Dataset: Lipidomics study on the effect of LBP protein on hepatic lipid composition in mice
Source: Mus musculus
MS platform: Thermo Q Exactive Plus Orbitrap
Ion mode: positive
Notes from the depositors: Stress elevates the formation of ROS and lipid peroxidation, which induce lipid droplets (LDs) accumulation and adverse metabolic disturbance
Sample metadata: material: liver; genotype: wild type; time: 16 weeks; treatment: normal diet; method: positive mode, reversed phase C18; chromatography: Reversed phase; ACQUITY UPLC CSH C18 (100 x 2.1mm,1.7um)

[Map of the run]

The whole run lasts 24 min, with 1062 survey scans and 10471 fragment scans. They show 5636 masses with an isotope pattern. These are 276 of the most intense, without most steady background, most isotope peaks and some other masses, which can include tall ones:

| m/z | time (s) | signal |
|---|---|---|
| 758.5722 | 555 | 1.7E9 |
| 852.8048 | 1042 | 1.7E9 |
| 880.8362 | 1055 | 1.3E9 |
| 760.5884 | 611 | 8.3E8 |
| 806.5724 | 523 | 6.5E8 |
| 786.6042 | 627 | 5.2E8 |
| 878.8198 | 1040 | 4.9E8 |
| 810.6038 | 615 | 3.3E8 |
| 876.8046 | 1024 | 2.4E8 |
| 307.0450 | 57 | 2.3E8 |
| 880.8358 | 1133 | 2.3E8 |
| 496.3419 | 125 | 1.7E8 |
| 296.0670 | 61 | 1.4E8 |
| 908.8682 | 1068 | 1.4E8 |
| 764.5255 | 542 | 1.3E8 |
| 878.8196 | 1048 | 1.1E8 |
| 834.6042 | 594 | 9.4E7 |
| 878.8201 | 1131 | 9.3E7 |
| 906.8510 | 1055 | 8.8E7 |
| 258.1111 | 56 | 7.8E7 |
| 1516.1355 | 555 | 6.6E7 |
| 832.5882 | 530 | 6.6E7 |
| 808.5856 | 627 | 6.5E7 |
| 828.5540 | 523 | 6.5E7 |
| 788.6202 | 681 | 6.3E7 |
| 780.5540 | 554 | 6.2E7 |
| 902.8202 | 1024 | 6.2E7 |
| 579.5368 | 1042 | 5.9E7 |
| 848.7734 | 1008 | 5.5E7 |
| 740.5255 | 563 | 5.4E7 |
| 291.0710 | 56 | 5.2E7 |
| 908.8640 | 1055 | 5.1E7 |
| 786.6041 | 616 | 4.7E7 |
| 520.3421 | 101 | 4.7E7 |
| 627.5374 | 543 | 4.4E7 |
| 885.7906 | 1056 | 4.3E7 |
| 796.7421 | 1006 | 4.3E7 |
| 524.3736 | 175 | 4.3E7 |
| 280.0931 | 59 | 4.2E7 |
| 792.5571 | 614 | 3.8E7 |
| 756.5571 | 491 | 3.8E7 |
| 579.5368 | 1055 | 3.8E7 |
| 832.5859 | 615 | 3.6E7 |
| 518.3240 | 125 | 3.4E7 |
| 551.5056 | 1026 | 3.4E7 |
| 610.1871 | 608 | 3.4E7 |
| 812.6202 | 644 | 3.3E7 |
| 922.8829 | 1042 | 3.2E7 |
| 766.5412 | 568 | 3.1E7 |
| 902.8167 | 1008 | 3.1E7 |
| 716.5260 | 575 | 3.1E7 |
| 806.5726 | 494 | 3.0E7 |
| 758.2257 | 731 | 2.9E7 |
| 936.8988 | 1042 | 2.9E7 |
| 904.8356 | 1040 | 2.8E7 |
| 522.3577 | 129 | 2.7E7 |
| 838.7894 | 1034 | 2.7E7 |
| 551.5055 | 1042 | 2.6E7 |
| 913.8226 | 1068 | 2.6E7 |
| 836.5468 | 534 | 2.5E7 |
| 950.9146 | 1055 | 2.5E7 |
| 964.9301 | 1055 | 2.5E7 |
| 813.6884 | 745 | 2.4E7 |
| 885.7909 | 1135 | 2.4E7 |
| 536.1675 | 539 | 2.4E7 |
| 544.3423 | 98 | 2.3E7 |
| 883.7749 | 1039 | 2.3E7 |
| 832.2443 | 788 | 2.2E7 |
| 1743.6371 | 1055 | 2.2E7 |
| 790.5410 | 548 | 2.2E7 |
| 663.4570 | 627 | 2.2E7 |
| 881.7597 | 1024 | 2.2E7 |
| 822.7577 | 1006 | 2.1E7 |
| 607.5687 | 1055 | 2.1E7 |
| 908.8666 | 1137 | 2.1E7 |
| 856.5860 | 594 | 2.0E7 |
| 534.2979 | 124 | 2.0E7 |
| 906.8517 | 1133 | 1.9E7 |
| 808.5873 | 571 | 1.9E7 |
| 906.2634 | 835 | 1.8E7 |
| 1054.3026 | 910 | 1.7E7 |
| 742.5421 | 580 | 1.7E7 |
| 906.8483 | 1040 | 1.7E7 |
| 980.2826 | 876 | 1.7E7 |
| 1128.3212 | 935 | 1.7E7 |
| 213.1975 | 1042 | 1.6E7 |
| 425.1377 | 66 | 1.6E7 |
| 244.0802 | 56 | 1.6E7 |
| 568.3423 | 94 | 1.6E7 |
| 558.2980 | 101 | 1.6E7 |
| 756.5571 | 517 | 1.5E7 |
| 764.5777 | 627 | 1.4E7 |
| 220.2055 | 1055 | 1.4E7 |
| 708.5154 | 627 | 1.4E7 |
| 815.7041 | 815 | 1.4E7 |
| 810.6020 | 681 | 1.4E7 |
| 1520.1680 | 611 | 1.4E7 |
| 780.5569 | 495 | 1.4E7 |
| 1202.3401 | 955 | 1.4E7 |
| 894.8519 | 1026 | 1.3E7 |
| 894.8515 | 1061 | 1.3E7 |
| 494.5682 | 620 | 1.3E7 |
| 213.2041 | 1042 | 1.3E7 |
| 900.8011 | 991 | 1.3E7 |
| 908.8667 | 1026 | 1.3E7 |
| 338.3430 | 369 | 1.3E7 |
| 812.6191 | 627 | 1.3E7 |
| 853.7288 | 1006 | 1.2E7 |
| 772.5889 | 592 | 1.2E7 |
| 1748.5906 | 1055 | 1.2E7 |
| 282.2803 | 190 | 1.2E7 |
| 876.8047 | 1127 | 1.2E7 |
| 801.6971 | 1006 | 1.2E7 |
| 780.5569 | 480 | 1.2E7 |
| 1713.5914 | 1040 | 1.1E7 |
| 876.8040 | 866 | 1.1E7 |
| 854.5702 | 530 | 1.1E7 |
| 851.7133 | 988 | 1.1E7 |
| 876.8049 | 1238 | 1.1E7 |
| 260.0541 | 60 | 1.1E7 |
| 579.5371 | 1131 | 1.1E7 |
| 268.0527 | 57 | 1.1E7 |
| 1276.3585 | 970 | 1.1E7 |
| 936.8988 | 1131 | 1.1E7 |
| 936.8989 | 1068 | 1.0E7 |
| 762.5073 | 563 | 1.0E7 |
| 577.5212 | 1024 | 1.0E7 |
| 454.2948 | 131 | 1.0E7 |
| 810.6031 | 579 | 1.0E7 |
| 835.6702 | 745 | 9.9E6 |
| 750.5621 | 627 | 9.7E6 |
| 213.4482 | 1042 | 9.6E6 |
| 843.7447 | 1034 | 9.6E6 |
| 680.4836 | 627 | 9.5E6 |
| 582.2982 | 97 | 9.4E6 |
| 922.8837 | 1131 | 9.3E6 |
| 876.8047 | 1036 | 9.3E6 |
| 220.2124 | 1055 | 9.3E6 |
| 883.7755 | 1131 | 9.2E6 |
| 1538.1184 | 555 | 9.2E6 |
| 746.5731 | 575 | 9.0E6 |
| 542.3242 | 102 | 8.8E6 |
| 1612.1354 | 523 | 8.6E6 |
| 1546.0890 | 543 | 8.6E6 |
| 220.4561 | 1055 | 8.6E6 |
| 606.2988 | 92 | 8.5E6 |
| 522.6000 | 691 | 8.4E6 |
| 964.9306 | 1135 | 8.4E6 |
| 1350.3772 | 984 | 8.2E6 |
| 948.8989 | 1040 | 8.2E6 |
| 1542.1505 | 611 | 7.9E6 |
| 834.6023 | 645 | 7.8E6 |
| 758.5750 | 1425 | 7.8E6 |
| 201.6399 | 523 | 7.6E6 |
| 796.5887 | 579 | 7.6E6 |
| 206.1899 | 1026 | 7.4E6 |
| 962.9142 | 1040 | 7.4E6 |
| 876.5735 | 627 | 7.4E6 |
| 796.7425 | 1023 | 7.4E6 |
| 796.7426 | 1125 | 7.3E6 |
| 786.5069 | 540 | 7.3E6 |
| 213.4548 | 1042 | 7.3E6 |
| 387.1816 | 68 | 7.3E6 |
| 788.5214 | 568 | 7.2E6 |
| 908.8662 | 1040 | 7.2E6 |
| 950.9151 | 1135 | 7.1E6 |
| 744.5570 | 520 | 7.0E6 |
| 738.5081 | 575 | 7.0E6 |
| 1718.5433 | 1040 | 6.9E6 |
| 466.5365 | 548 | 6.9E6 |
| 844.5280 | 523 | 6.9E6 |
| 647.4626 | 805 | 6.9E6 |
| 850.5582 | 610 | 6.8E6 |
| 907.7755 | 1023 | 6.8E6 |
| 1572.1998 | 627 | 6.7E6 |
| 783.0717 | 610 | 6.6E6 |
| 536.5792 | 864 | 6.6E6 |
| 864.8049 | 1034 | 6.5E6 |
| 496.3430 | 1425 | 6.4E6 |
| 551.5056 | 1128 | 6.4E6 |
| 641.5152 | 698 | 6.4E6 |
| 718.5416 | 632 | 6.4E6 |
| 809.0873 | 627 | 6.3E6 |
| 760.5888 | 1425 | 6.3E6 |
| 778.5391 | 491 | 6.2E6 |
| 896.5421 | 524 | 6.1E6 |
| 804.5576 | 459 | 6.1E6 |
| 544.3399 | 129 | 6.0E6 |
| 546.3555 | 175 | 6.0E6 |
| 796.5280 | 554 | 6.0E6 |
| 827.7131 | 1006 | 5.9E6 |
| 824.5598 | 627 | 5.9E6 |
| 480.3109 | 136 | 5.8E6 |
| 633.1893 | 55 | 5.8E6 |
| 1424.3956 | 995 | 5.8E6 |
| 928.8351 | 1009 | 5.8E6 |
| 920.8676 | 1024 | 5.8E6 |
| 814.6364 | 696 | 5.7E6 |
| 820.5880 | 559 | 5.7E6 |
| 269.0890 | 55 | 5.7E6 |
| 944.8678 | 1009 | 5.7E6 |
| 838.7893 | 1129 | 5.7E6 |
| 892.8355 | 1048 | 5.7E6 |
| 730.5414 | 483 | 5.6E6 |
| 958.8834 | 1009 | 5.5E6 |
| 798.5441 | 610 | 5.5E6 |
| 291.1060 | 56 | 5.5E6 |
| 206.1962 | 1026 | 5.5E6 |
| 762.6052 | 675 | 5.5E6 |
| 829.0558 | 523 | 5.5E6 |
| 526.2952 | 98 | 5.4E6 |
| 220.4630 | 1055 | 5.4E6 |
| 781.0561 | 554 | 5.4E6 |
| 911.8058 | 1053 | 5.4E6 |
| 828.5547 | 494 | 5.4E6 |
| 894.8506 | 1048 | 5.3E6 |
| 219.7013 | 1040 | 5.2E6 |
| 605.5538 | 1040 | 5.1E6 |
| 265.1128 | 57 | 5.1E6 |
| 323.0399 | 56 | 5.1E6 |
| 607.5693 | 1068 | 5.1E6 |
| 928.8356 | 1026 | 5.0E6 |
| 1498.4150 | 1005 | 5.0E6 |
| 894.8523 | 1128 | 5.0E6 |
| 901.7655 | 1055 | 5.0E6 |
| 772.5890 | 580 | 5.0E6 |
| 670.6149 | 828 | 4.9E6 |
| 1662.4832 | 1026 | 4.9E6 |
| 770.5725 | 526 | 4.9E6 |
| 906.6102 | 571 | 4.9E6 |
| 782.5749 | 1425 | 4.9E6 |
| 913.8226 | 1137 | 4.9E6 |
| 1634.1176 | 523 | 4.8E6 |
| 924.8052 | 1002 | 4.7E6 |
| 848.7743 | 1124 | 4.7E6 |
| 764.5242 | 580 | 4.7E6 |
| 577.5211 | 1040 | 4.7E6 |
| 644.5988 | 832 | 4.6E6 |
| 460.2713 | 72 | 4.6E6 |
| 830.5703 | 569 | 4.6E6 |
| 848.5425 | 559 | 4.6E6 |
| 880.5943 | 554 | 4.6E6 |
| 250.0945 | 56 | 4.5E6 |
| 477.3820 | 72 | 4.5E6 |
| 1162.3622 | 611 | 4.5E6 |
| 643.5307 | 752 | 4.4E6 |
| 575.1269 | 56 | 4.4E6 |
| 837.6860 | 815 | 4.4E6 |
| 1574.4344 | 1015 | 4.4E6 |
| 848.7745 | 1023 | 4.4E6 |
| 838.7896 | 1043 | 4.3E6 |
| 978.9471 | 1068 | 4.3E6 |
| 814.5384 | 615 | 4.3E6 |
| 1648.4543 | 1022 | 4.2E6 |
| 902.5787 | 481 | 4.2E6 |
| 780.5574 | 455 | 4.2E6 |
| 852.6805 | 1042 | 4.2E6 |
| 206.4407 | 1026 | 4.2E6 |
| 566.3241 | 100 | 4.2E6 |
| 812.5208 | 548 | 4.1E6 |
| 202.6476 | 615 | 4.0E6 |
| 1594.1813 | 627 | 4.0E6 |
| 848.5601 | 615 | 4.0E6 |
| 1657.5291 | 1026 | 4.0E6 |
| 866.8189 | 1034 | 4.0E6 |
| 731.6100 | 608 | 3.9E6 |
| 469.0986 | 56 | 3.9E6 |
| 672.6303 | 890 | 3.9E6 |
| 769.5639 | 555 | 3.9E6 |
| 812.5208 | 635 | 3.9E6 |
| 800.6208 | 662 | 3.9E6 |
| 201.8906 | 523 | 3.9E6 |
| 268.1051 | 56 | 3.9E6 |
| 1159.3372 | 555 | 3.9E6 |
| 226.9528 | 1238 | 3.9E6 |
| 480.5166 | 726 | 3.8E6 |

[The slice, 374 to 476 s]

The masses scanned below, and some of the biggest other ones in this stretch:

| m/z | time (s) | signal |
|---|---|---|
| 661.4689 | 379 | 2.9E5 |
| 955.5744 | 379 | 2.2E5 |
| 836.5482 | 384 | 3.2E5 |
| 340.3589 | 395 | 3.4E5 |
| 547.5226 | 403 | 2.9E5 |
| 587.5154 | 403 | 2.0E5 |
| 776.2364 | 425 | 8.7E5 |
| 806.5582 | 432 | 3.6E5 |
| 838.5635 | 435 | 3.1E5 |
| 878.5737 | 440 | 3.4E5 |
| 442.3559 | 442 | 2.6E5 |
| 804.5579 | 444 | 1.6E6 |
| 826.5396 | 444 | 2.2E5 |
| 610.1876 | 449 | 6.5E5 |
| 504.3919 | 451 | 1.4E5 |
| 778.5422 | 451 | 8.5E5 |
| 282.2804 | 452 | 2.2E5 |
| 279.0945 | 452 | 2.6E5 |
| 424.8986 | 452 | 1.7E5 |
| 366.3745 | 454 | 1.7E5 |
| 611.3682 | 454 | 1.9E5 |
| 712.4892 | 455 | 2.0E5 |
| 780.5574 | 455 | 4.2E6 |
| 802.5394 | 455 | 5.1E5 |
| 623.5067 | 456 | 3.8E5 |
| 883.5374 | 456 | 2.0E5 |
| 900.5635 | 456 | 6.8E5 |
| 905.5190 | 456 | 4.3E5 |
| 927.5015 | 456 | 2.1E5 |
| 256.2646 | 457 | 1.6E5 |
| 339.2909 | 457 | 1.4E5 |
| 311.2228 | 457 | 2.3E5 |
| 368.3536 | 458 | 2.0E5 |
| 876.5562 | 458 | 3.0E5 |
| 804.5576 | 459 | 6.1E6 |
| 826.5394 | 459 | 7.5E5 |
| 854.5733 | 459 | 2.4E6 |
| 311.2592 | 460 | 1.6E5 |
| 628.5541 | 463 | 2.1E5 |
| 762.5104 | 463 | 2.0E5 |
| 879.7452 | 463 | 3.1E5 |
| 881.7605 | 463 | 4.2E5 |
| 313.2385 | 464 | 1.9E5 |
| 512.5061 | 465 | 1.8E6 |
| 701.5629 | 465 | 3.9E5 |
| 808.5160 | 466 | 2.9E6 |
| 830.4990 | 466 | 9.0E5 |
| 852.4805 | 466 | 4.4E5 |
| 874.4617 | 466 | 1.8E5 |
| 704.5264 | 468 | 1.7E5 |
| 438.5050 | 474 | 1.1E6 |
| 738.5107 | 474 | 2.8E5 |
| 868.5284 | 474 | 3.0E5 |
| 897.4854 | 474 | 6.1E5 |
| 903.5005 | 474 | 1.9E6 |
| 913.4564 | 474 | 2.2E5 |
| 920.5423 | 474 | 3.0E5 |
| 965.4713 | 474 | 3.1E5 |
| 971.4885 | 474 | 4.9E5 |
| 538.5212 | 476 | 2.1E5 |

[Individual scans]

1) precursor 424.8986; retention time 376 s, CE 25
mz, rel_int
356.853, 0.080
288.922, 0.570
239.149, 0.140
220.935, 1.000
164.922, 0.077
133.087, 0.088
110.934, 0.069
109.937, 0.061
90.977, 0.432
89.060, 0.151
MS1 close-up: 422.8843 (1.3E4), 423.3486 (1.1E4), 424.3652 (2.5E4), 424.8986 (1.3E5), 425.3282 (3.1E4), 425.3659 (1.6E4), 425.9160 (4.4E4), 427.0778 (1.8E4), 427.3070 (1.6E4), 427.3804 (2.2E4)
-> Low-mass fragments fit 133.087 C6H13O3+, 89.060 C4H9O2+. Commonly read as 89.060 (polyethylene glycol unit), though other structures fit. No formula scored well. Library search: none.

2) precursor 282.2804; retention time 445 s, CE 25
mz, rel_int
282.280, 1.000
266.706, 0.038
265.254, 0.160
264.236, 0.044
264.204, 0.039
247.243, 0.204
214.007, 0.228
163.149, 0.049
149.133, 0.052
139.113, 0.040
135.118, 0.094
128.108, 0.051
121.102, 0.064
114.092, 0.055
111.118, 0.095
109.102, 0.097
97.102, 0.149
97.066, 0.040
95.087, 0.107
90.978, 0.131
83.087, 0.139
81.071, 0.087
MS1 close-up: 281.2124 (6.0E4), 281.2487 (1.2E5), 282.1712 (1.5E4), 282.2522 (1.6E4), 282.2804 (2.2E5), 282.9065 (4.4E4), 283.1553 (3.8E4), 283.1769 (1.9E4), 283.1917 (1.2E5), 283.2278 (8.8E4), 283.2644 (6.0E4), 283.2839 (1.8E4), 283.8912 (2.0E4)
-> Ion formula C18H36NO+; adduct and structure open. Class: Fatty Acyls.
Peak assignments: 282.280: precursor; 149.133: C11H17+; 139.113: C9H15O+; 135.118: C10H15+; 128.108: C7H14NO+; 121.102: C9H13+; 114.092: C6H12NO+; 111.118: C8H15+; 109.102: C8H13+; 97.102: C7H13+; 97.066: C6H9O+; 95.087: C7H11+; 83.087: C6H11+; 81.071: C6H9+

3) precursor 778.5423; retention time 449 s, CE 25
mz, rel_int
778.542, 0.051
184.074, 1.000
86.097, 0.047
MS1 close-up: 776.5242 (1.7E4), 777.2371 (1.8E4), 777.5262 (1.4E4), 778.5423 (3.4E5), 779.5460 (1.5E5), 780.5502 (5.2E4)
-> C44H77NO8P+; most likely C44H76NO8P as [M+H]+. No structure assigned. Class: Glycerophospholipids.
Peak assignments: 778.542: precursor; 184.074: C5H15NO4P+; 86.097: C5H12N+

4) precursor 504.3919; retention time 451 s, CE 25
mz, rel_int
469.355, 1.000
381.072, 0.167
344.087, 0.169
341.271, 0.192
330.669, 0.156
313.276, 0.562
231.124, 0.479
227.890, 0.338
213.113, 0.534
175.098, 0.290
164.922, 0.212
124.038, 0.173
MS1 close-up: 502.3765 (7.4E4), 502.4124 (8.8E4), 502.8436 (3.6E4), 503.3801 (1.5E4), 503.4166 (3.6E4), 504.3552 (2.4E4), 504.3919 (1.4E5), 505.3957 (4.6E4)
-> C27H54NO7+; most likely C27H50O7 as [M+NH4]+. No structure assigned. Class: Glycerolipids.
Peak assignments: 469.355: C27H49O6+; 341.271: C20H37O4+; 313.276: C19H37O3+; 231.124: C11H19O5+; 175.098: C8H15O4+

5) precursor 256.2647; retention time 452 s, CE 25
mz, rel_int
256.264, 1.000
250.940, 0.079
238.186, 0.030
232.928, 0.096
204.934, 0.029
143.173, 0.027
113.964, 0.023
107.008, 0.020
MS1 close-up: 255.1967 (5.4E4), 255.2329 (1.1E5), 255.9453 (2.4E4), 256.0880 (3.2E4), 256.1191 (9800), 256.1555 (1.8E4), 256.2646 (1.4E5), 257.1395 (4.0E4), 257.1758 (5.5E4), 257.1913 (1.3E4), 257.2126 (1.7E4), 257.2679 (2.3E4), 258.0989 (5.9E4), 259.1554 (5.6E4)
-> Best ion formula, uncertain: C16H34NO+. Possibly formed in the source.

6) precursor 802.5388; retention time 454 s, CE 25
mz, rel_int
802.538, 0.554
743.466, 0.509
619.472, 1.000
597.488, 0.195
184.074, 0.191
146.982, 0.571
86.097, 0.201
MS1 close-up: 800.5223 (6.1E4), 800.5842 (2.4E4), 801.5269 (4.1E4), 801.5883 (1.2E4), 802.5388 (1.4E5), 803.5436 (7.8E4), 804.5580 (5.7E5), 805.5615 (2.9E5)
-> Losses from the precursor: C3H9N to 743.466. Low-mass fragments fit 86.097 C5H12N+. No formula scored well. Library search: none.

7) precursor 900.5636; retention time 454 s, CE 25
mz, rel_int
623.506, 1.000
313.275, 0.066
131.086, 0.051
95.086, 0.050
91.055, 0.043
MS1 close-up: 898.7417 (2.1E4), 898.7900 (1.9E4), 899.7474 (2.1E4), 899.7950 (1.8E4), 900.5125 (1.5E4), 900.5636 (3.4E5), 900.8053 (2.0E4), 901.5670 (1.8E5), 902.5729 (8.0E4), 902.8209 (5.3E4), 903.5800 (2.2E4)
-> A weak lead: PI 38:6, C47H79O13P, [M+NH4]+.
Peak assignments: 131.086: C10H11+; 95.086: C7H11+; 91.055: C7H7+

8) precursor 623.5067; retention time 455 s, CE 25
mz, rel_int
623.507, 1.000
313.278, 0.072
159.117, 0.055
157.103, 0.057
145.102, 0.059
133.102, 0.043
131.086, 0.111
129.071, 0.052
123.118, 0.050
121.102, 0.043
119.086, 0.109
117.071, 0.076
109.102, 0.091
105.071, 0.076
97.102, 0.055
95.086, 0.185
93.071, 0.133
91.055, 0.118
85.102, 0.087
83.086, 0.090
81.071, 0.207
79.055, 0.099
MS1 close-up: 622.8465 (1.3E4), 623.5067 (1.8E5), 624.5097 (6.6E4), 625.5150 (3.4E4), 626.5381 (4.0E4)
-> Elutes with scan 7, whose fragments include this mass, so it may be a piece broken off in the ion source. Without that clue: C41H67O4+; most likely C41H68O5 as [M+H-H2O]+. No structure assigned.
Peak assignments: 623.507: precursor; 159.117: C12H15+; 157.103: C12H13+; 145.102: C11H13+; 133.102: C10H13+; 131.086: C10H11+; 129.071: C10H9+; 123.118: C9H15+; 121.102: C9H13+; 119.086: C9H11+; 117.071: C9H9+; 109.102: C8H13+; 105.071: C8H9+; 97.102: C7H13+; 95.086: C7H11+; 93.071: C7H9+; 91.055: C7H7+; 85.102: C6H13+; 83.086: C6H11+; 81.071: C6H9+; 79.055: C6H7+

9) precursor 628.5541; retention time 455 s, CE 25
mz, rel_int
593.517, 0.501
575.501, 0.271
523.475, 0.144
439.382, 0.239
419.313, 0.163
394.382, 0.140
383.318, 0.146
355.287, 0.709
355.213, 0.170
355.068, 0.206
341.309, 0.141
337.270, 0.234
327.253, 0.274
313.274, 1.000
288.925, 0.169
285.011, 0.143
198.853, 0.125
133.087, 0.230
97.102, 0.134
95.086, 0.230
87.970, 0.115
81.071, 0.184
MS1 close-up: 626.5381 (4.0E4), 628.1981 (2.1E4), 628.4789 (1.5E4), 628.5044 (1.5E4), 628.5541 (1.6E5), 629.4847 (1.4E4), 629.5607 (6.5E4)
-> triacylglycerol; TG 34:0; C37H70O6; [M+NH4]+. Only the total of carbons and double bonds is known.
Peak assignments: 523.475: C33H63O4+; 439.382: C27H51O4+; 383.318: C23H43O4+; 355.287: C21H39O4+; 341.309: C21H41O3+; 97.102: C7H13+; 95.086: C7H11+; 81.071: C6H9+

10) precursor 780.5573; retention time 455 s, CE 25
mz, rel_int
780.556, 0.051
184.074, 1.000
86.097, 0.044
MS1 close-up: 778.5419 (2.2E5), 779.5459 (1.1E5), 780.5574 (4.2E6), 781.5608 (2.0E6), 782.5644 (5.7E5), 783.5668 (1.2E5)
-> C44H79NO8P+; most likely C44H78NO8P as [M+H]+. No structure assigned.
Peak assignments: 780.556: precursor; 184.074: C5H15NO4P+; 86.097: C5H12N+

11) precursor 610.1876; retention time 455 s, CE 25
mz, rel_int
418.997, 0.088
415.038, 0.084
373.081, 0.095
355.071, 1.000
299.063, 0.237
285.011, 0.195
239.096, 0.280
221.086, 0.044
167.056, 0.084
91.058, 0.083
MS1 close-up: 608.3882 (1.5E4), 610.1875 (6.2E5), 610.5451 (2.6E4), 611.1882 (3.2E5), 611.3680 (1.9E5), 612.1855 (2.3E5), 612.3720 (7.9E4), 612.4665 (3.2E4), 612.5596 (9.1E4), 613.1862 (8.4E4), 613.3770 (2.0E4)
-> Likely siloxane background ion.

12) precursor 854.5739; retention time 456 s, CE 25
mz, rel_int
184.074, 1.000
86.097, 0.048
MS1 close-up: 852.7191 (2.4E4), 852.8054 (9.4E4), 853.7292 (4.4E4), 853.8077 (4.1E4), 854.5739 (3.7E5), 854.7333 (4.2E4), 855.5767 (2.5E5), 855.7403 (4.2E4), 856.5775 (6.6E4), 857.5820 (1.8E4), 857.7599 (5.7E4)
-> Fragments are those of a phosphatidylcholine. Mass fits PC 42:10, C50H80NO8P, as [M+H]+.
Peak assignments: 184.074: C5H15NO4P+; 86.097: C5H12N+

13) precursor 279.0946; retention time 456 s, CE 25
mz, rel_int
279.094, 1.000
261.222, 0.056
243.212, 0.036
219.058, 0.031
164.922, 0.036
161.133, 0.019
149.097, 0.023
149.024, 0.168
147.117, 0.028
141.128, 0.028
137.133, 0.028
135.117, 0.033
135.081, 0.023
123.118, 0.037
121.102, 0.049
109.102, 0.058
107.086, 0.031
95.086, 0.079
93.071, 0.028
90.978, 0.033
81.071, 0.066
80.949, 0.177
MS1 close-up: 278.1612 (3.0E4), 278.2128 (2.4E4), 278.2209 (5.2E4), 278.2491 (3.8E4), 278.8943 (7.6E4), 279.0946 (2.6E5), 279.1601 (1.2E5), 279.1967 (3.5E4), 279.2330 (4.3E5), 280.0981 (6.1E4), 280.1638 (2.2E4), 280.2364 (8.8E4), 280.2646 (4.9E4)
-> Best ion formula, uncertain: C18H16OP+. This spectrum alone may not be enough to confirm it. The spectrum may be mixed.

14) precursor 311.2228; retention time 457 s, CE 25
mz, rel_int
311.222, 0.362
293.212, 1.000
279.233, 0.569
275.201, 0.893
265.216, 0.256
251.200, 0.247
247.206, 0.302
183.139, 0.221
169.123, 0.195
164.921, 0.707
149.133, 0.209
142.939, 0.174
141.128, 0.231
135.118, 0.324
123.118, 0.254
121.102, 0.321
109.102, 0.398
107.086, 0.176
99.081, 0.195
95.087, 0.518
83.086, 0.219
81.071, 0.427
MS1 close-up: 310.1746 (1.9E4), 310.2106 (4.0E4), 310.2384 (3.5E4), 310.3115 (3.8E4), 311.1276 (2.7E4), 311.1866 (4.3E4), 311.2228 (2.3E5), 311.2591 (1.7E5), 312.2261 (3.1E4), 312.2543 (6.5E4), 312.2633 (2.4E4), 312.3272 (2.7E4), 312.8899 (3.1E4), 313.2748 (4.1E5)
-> Ion formula C18H31O4+; adduct and structure open. The spectrum may be mixed.
Peak assignments: 311.222: precursor; 183.139: C11H19O2+; 169.123: C10H17O2+; 149.133: C11H17+; 141.128: C9H17O+; 135.118: C10H15+; 123.118: C9H15+; 121.102: C9H13+; 109.102: C8H13+; 107.086: C8H11+; 99.081: C6H11O+; 95.087: C7H11+; 83.086: C6H11+; 81.071: C6H9+

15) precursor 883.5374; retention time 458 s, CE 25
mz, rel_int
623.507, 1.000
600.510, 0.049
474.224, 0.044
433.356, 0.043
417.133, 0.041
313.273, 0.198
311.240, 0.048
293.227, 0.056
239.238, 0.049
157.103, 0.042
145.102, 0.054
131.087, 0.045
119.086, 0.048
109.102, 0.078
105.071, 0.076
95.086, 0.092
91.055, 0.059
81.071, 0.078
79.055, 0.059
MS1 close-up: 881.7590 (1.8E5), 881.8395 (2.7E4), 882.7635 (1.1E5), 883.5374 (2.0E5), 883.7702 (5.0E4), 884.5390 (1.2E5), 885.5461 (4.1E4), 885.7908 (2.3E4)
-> Comes out with scan 7, and the two masses fit one molecule, C47H79O13P, as [M+NH4]+ there and [M+H]+ here. Lipid PI 38:6 (C47H79O13P, [M+H]+); chains and positions are not fixed.
Peak assignments: 433.356: C24H49O6+; 417.133: C18H26O9P+; 311.240: C22H31O+; 293.227: C15H34O3P+; 239.238: C16H31O+; 157.103: C12H13+; 145.102: C11H13+; 131.087: C10H11+; 119.086: C9H11+; 109.102: C8H13+; 105.071: C8H9+; 95.086: C7H11+; 91.055: C7H7+; 81.071: C6H9+; 79.055: C6H7+

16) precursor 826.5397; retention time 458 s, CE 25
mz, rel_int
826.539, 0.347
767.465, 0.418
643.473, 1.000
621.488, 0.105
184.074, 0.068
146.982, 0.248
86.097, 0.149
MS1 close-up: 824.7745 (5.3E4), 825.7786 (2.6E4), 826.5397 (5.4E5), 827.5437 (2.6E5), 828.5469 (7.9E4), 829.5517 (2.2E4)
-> C46H78NNaO8P+; most likely C46H78NO8P as [M+Na]+. No structure assigned. Class: Glycerophospholipids.
Peak assignments: 826.539: precursor; 146.982: C2H5NaO4P+; 86.097: C5H12N+

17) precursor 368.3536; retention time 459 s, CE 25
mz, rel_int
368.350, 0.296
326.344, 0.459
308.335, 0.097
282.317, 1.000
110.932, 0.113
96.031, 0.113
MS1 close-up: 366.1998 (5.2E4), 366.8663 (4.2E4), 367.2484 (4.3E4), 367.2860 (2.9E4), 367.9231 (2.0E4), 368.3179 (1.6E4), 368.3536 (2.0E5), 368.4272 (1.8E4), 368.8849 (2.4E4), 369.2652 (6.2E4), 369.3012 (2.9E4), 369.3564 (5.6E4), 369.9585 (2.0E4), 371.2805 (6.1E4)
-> Ion formula C23H46NO2+; adduct and structure open.
Peak assignments: 326.344: C21H44NO+; 282.317: C19H40N+

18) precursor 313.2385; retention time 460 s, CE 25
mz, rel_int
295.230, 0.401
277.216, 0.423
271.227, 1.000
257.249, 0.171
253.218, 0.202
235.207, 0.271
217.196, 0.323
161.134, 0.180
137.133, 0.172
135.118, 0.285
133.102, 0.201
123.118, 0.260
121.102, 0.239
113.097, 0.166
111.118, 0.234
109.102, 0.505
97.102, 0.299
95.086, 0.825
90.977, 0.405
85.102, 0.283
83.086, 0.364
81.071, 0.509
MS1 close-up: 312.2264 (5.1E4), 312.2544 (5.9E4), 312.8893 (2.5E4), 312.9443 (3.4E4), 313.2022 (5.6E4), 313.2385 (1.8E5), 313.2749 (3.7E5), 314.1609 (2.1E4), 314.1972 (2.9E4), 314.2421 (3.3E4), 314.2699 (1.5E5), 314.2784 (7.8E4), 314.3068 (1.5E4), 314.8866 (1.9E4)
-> Ion formula C18H33O4+; adduct and structure open. The spectrum may be mixed.
Peak assignments: 295.230: C18H31O3+; 253.218: C16H29O2+; 235.207: C16H27O+; 217.196: C16H25+; 161.134: C12H17+; 137.133: C10H17+; 135.118: C10H15+; 133.102: C10H13+; 123.118: C9H15+; 121.102: C9H13+; 113.097: C7H13O+; 111.118: C8H15+; 109.102: C8H13+; 97.102: C7H13+; 95.086: C7H11+; 85.102: C6H13+; 83.086: C6H11+; 81.071: C6H9+

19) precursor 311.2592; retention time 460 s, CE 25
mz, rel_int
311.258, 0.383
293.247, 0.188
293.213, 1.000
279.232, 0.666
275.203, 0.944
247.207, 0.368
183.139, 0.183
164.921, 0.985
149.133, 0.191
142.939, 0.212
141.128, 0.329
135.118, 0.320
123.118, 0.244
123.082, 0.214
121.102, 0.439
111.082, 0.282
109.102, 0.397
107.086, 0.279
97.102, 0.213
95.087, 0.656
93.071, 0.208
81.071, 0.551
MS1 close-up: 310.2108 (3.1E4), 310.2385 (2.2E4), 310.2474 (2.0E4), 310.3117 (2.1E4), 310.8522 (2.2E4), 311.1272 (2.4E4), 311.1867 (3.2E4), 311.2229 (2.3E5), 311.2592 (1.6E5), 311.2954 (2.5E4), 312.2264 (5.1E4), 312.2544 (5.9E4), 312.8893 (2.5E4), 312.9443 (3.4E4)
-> Ion formula C19H35O3+; adduct and structure open. Possibly formed in the source. The spectrum may be mixed.
Peak assignments: 311.258: precursor; 247.207: C17H27O+; 183.139: C11H19O2+; 149.133: C11H17+; 141.128: C9H17O+; 135.118: C10H15+; 123.118: C9H15+; 123.082: C8H11O+; 121.102: C9H13+; 111.082: C7H11O+; 109.102: C8H13+; 107.086: C8H11+; 97.102: C7H13+; 95.087: C7H11+; 93.071: C7H9+; 81.071: C6H9+

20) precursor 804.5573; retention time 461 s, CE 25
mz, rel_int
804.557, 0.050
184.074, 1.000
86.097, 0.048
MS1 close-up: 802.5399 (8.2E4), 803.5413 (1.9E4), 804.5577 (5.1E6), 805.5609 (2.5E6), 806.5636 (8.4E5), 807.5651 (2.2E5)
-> Comes out with scan 16, and the two masses fit one molecule, C46H78NO8P, as [M+Na]+ there and [M+H]+ here. So this ion is probably C46H79NO8P+.
Peak assignments: 804.557: precursor; 184.074: C5H15NO4P+; 86.097: C5H12N+

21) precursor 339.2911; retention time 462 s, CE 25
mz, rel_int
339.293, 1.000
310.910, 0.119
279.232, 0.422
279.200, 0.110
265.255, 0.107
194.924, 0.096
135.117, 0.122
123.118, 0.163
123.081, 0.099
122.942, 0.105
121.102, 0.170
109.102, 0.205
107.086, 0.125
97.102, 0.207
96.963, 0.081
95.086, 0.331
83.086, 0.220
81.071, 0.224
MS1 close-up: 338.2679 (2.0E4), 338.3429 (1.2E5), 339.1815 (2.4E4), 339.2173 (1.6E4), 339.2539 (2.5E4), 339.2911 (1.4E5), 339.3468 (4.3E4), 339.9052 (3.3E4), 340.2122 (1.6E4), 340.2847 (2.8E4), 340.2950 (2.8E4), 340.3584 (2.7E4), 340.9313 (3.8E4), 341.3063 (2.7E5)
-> Ion formula C21H39O3+; adduct and structure open.
Peak assignments: 339.293: precursor; 265.255: C18H33O+; 135.117: C10H15+; 123.118: C9H15+; 123.081: C8H11O+; 121.102: C9H13+; 109.102: C8H13+; 107.086: C8H11+; 97.102: C7H13+; 95.086: C7H11+; 83.086: C6H11+; 81.071: C6H9+

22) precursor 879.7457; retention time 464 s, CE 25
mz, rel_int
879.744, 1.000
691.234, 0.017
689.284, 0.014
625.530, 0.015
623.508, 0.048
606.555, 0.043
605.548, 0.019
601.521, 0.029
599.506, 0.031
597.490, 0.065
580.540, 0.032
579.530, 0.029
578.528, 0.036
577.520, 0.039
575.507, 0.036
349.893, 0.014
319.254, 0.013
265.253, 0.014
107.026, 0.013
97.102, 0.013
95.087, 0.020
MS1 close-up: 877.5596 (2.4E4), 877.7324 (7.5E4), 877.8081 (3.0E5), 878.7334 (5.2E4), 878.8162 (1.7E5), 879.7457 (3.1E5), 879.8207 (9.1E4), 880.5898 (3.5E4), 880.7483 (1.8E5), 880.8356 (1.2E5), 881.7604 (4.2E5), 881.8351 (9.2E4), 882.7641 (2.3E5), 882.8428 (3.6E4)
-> Best ion formula, uncertain: C55H100NaO6+. This scan alone may not settle the call.
Peak assignments: 879.744: precursor; 623.508: C39H68NaO4+; 601.521: C37H70NaO4+; 599.506: C37H68NaO4+; 597.490: C37H66NaO4+; 577.520: C35H70NaO4+; 265.253: C16H34NaO+; 97.102: C7H13+; 95.087: C7H11+

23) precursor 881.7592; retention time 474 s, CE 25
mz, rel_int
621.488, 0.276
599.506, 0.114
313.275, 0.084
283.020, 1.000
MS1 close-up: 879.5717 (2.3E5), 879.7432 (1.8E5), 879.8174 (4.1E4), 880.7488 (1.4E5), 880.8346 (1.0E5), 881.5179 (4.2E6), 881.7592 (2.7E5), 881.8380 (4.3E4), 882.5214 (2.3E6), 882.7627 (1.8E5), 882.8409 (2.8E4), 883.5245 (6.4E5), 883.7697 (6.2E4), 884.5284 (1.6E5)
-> Best ion formula, uncertain: C55H102NaO6+. The spectrum may be mixed.

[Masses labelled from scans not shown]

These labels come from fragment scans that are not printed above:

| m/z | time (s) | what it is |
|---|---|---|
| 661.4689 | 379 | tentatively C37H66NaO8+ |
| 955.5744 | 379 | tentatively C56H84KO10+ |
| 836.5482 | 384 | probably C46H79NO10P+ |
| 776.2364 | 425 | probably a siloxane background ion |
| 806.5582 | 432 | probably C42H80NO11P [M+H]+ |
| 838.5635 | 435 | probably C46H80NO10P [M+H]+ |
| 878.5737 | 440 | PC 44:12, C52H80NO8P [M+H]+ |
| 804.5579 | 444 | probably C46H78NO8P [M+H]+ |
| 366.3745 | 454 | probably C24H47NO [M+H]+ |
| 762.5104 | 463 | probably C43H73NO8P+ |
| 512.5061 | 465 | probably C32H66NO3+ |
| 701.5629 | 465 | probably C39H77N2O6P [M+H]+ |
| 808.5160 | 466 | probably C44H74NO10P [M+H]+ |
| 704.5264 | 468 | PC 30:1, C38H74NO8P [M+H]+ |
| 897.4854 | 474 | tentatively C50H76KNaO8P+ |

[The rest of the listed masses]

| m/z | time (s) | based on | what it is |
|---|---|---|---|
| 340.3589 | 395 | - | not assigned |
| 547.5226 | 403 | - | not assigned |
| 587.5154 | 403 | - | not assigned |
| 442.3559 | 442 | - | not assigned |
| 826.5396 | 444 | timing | probably [M+Na]+ of the molecule that gives 804.5579 (C46H78NO8P) |
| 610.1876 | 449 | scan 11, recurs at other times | probably a siloxane background ion (perhaps background, or a peak's tail) |
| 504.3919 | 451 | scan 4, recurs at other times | probably C27H50O7 [M+NH4]+ (perhaps background, or a peak's tail) |
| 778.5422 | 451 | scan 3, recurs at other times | probably C44H76NO8P [M+H]+ (perhaps background, or a peak's tail) |
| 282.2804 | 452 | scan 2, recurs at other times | C18H36NO+ (perhaps background, or a peak's tail) |
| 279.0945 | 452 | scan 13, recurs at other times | tentatively C18H16OP+ (the spectrum may be mixed) (perhaps background, or a peak's tail) |
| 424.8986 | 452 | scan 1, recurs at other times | not assigned (perhaps background, or a peak's tail) |
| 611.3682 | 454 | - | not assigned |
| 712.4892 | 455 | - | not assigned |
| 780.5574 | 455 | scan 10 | probably C44H78NO8P [M+H]+ |
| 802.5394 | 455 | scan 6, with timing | probably [M+Na]+ of the molecule that gives 780.5574 (C44H78NO8P) |
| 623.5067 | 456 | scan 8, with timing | C41H67O4+, probably an in-source fragment of the molecule that gives 883.5374 (PI 38:6) |
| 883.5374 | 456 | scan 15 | PI 38:6, C47H79O13P [M+H]+ |
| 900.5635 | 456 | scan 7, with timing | probably [M+NH4]+ of the molecule that gives 883.5374 (PI 38:6) |
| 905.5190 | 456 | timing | probably [M+Na]+ of the molecule that gives 883.5374 (PI 38:6) |
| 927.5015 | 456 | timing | probably [M+2Na-H]+ of the molecule that gives 883.5374 (PI 38:6) |
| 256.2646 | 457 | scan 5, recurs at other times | tentatively C16H34NO+ (perhaps background, or a peak's tail) |
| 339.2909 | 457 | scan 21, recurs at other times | C21H39O3+ (perhaps background, or a peak's tail) |
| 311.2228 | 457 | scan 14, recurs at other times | C18H31O4+ (the spectrum may be mixed) (perhaps background, or a peak's tail) |
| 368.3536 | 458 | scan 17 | C23H46NO2+ |
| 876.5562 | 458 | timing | probably [M+Na]+ of the molecule that gives 854.5733 (PC 42:10) |
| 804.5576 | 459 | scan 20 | probably C46H78NO8P [M+H]+ |
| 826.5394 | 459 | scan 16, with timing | probably [M+Na]+ of the molecule that gives 804.5576 (C46H78NO8P) |
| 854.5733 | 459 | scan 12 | PC 42:10, C50H80NO8P [M+H]+ |
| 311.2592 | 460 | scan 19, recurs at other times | probably C19H35O3+ (the spectrum may be mixed) (perhaps background, or a peak's tail) |
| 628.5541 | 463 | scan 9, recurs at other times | TG 34:0, C37H70O6 [M+NH4]+ (perhaps background, or a peak's tail) |
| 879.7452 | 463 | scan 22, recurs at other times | tentatively C55H100NaO6+ (perhaps background, or a peak's tail) |
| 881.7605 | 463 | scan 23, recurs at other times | tentatively C55H102NaO6+ (the spectrum may be mixed) (perhaps background, or a peak's tail) |
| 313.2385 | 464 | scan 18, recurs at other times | C18H33O4+ (the spectrum may be mixed) (perhaps background, or a peak's tail) |
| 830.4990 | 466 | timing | probably [M+Na]+ of the molecule that gives 808.5160 (C44H74NO10P) |
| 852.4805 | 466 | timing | probably [M+2Na-H]+ of the molecule that gives 808.5160 (C44H74NO10P) |
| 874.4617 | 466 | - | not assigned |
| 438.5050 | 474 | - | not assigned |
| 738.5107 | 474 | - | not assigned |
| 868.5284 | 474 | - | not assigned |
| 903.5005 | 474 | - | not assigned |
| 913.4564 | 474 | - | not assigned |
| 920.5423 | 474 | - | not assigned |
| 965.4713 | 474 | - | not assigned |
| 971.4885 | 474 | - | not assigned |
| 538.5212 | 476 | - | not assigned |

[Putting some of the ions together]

- At 444 s, 2 masses probably come from one molecule, C46H78NO8P: 804.5579 [M+H]+ and 826.5396 [M+Na]+.
- At 455 s, 2 masses probably come from one molecule, C44H78NO8P: 780.5574 [M+H]+ and 802.5394 [M+Na]+.
- At 456 s, 5 masses probably come from one molecule, PI 38:6 (C47H79O13P): 883.5374 [M+H]+, 905.5190 [M+Na]+, 900.5635 [M+NH4]+, 927.5015 [M+2Na-H]+ and 623.5067 fragment.
- At 459 s, 2 masses probably come from one molecule, PC 42:10 (C50H80NO8P): 854.5733 [M+H]+ and 876.5562 [M+Na]+.
- At 459 s, 2 masses probably come from one molecule, C46H78NO8P: 804.5576 [M+H]+ and 826.5394 [M+Na]+.
- At 466 s, 3 masses probably come from one molecule, C44H74NO10P: 808.5160 [M+H]+, 830.4990 [M+Na]+ and 852.4805 [M+2Na-H]+.